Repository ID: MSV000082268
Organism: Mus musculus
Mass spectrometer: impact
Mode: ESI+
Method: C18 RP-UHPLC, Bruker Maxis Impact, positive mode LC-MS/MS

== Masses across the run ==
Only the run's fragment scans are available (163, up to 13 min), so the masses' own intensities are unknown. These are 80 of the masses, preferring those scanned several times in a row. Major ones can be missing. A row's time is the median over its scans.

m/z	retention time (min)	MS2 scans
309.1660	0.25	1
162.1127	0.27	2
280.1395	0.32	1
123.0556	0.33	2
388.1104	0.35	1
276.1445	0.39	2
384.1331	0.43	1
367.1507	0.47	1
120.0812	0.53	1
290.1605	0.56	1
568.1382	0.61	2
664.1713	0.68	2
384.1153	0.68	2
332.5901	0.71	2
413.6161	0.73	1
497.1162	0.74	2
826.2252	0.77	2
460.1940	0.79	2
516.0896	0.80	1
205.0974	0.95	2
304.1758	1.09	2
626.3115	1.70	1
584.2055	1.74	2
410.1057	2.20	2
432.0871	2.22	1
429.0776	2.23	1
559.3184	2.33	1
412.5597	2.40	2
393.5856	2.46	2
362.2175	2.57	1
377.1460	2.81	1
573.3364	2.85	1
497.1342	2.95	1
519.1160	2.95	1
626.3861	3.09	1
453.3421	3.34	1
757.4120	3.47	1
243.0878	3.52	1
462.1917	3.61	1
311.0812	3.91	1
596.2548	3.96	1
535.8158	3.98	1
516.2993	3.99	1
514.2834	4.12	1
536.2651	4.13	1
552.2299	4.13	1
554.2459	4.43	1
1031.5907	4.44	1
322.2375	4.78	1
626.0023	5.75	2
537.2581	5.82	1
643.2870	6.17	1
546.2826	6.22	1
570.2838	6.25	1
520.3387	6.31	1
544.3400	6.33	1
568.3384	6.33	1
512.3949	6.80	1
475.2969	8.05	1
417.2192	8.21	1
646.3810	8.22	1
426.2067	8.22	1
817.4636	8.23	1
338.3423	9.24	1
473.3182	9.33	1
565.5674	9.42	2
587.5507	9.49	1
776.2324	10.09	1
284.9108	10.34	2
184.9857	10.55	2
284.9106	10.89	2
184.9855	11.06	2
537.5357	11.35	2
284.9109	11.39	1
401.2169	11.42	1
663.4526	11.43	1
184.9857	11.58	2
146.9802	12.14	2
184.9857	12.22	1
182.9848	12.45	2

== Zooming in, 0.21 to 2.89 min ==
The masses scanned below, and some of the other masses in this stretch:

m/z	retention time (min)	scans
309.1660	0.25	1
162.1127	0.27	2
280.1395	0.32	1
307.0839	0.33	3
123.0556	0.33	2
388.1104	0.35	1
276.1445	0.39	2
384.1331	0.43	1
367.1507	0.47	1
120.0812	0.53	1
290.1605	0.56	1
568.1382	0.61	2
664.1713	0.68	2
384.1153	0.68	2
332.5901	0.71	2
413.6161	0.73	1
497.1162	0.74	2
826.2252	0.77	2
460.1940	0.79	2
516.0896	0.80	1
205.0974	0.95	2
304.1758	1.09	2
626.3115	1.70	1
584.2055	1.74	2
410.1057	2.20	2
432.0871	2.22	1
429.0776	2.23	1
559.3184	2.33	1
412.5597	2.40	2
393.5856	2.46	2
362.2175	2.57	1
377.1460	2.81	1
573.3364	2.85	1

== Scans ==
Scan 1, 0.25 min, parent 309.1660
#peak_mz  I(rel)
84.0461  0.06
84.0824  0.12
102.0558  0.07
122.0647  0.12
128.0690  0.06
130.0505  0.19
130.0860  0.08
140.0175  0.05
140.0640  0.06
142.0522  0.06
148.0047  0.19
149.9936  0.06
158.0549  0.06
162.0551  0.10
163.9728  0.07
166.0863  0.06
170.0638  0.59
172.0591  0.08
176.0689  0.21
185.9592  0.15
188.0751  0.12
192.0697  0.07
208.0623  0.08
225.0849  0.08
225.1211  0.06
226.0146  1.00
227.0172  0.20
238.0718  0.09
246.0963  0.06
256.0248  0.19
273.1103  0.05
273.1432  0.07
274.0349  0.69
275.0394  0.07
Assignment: Tentative composition C12H25N2O7+. This scan alone may not settle the call. Much of the strong signal is not assigned to this ion.

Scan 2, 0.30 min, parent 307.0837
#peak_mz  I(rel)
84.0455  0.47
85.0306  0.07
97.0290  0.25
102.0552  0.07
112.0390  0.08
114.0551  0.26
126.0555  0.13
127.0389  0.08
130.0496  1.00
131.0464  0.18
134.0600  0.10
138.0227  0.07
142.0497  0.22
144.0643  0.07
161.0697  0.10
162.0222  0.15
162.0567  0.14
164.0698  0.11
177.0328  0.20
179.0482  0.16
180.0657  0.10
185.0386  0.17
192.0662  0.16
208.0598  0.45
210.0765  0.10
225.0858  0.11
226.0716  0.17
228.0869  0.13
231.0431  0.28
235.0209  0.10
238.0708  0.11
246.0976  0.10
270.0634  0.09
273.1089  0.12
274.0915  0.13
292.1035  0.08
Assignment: By mass alone: 142.0497 C6H8NO3+, 127.0389 C6H7O3+, 126.0555 C6H8NO2+, 114.0551 C5H8NO2+, 112.0390 C5H6NO2+, 102.0552 C4H8NO2+, 97.0290 C5H5O2+. No confident formula. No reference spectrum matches.

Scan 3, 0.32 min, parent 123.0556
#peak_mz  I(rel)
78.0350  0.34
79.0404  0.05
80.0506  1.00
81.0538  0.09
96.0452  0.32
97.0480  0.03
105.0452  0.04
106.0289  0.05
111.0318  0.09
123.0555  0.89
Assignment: Tentative composition C6H7N2O+. This scan alone may not settle the call.

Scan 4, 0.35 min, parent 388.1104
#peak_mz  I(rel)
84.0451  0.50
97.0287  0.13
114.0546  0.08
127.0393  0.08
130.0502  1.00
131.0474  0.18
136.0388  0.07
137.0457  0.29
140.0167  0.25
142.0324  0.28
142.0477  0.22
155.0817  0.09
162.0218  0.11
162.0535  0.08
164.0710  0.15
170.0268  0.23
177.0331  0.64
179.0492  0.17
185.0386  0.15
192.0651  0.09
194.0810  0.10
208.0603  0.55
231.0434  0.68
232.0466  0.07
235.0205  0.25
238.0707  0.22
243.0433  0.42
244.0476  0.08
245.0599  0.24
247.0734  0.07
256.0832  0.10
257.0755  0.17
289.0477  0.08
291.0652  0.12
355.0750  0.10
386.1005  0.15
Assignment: By mass alone: 155.0817 C7H11N2O2+, 137.0457 C5H5N4O+, 130.0502 C5H8NO3+, 127.0393 C6H7O3+, 114.0546 C5H8NO2+, 97.0287 C5H5O2+. No confident formula. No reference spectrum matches.

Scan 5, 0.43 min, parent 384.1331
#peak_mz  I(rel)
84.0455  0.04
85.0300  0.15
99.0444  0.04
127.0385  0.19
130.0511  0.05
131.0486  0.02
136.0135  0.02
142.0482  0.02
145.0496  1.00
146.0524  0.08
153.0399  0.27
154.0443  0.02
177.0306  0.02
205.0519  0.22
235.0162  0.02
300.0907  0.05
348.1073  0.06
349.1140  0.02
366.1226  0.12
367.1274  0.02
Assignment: Precursor loses H2O to 366.1226. By mass alone: 145.0496 C6H9O4+. No confident formula. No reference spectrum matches.

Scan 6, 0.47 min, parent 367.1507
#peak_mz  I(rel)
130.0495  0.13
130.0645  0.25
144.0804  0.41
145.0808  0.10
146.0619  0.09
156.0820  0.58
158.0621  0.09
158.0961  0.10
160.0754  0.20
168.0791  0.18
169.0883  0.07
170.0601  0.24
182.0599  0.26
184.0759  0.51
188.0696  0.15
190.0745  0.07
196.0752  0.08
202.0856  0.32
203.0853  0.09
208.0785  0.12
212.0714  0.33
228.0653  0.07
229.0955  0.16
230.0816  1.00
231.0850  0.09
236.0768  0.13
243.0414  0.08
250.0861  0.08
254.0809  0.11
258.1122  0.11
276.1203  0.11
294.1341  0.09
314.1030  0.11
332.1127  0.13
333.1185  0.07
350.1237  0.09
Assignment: Precursor loses H2O + NH3 to 332.1127. By mass alone: 158.0961 C11H12N+, 144.0804 C10H10N+, 130.0495 C5H8NO3+. No confident formula. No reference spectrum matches.

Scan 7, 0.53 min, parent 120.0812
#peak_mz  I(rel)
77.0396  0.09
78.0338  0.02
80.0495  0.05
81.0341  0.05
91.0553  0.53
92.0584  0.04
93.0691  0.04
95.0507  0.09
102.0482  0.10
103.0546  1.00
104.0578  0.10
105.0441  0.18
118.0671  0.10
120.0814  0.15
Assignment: Ion formula C8H10N+; adduct and structure open. This scan alone may not settle the call.

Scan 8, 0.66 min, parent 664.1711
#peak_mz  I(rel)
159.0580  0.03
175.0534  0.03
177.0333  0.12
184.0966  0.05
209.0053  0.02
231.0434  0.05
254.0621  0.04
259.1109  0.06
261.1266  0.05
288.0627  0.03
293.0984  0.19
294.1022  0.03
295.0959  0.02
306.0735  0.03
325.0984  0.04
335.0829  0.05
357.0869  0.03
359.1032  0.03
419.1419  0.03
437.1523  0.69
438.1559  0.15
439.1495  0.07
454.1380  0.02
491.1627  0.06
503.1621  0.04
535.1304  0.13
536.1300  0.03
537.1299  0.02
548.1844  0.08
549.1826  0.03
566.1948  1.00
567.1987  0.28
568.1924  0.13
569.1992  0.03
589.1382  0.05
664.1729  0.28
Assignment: Precursor loses H3PO4 to 566.1948, C5H7NO3 to 535.1304. No confident formula. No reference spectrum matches.

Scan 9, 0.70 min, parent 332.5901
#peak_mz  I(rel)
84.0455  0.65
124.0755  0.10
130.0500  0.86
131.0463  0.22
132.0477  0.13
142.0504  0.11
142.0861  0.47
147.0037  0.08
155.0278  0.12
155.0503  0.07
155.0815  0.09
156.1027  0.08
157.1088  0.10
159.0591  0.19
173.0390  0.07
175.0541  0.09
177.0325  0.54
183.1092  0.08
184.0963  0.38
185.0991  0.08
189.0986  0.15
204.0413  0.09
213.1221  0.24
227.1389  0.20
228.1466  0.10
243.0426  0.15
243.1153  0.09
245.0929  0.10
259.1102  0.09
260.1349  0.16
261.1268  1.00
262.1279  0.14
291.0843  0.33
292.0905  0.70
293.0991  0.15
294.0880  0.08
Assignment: By mass alone: 130.0500 C5H8NO3+, 124.0755 C7H10NO+. No confident formula. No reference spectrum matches.

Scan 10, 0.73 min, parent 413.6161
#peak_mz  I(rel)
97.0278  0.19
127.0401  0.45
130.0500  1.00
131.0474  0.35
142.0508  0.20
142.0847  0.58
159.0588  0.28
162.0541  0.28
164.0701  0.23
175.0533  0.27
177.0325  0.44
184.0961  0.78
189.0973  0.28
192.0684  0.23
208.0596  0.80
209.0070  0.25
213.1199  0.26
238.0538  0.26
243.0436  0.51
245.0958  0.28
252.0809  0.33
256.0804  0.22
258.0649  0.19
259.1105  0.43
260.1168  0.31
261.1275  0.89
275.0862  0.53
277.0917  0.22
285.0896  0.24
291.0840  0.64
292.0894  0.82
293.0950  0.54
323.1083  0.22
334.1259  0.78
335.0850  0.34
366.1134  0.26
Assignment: By mass alone: 130.0500 C5H8NO3+. No confident formula. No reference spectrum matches.

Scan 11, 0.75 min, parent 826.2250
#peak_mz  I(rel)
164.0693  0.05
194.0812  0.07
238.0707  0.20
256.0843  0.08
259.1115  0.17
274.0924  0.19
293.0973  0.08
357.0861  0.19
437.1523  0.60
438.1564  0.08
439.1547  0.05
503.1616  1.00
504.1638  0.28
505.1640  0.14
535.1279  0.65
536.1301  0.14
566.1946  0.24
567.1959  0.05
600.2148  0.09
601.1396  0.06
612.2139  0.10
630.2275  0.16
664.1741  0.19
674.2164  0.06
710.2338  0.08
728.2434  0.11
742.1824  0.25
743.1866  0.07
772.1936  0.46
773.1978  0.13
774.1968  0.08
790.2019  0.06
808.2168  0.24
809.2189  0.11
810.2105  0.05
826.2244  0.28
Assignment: Precursor loses H2O to 808.2168, 3 H2O to 772.1936, C6H10O5 to 664.1741. No confident formula. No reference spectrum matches.

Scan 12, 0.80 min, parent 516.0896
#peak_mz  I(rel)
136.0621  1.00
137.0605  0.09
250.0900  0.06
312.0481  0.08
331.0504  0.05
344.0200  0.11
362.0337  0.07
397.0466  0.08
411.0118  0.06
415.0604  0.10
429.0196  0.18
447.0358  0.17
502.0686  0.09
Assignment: Ion C14H24N5O12P2+, likely [M+H]+ of C14H23N5O12P2; structure open. Confidence 0.76.
Ranked candidates for C14H23N5O12P2 [M+H]+:
CC(O)C(O)COP(=O)(O)OP(=O)(O)OCC1OC(n2cnc3c(N)ncnc32)C(O)C1O (0.50)
none of these (0.50)
Peak formulas, by exact mass:
136.0621 C5H6N5+
137.0605 C8H9O2+
344.0200 C11H12N3O6P2+
429.0196 C10H15N4O11P2+ (loss of C4H9NO)
447.0358 C13H15N5O9P2+•

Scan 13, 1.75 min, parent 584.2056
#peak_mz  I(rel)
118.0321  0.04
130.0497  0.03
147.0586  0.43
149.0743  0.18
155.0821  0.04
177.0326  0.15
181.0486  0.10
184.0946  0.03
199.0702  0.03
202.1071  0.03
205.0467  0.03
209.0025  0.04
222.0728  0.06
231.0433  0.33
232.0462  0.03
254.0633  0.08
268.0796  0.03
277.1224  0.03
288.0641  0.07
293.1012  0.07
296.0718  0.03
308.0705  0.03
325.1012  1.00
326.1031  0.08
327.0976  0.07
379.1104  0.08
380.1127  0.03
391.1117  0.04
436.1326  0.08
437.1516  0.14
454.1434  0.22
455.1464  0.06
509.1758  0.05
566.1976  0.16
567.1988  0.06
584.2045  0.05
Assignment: Tentative composition C21H38N5O10S2+. Confidence 0.52.
Peak formulas, by exact mass:
118.0321 C4H8NOS+
147.0586 C5H11N2OS+
149.0743 C5H13N2OS+
155.0821 C7H11N2O2+
177.0326 C5H9N2O3S+
209.0025 C8H5N2O3S+
293.1012 C15H17O6+
454.1434 C15H28N5O7S2+
566.1976 C21H36N5O9S2+ (loss of H2O)
584.2045 C21H38N5O10S2+ precursor

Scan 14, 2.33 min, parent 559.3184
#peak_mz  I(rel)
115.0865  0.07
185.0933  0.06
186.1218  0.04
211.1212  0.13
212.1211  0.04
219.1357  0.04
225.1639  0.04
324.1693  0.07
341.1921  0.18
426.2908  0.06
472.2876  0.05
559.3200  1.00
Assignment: Tentative composition C23H43N8O8+. Confidence 0.62.
Peak formulas, by exact mass:
115.0865 C5H11N2O+
211.1212 C11H17NO3+•
219.1357 C10H15N6+
225.1639 C17H21+
324.1693 C16H24N2O5+•
472.2876 C20H38N7O6+ (loss of C3H5NO2)
559.3200 C23H43N8O8+ precursor

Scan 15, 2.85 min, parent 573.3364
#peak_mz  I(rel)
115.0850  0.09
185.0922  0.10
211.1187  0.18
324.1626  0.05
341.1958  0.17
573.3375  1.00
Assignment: Tentative composition C24H45N8O8+. This scan alone may not settle the call. Confidence 0.73.
Peak formulas, by exact mass:
185.0922 C8H13N2O3+
324.1626 C9H22N7O6+
341.1958 C18H29O6+
573.3375 C24H45N8O8+ precursor

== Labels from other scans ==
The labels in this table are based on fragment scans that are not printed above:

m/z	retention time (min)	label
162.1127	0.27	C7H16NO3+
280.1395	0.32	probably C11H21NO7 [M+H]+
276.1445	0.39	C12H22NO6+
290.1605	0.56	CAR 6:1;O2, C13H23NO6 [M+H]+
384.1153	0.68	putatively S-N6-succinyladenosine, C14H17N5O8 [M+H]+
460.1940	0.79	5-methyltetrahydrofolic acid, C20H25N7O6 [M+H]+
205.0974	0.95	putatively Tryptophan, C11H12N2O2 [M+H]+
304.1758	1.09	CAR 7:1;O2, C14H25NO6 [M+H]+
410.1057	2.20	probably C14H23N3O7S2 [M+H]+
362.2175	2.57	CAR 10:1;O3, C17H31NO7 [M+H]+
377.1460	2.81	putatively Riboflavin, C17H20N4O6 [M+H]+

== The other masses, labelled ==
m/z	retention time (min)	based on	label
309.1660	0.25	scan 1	tentatively C12H25N2O7+ (the spectrum may be mixed)
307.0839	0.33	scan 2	unassigned
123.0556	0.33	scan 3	tentatively C6H7N2O+
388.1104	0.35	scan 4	unassigned
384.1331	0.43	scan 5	unassigned
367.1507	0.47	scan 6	unassigned
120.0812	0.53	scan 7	probably C8H10N+
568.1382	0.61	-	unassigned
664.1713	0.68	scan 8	unassigned
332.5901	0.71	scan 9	unassigned
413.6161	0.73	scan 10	unassigned
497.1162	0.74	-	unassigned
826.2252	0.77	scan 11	unassigned
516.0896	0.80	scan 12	probably C14H23N5O12P2 [M+H]+
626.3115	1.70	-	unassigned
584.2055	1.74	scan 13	tentatively C21H38N5O10S2+
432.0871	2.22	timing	probably [M+Na]+ of the molecule that gives 410.1057 (C14H23N3O7S2)
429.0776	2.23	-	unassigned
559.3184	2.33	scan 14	tentatively C23H43N8O8+
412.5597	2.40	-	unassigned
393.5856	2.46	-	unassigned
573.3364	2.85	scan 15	tentatively C24H45N8O8+

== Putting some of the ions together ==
- At 2.20 min, 2 masses probably come from one molecule, C14H23N3O7S2: 410.1057 [M+H]+ and 432.0871 [M+Na]+.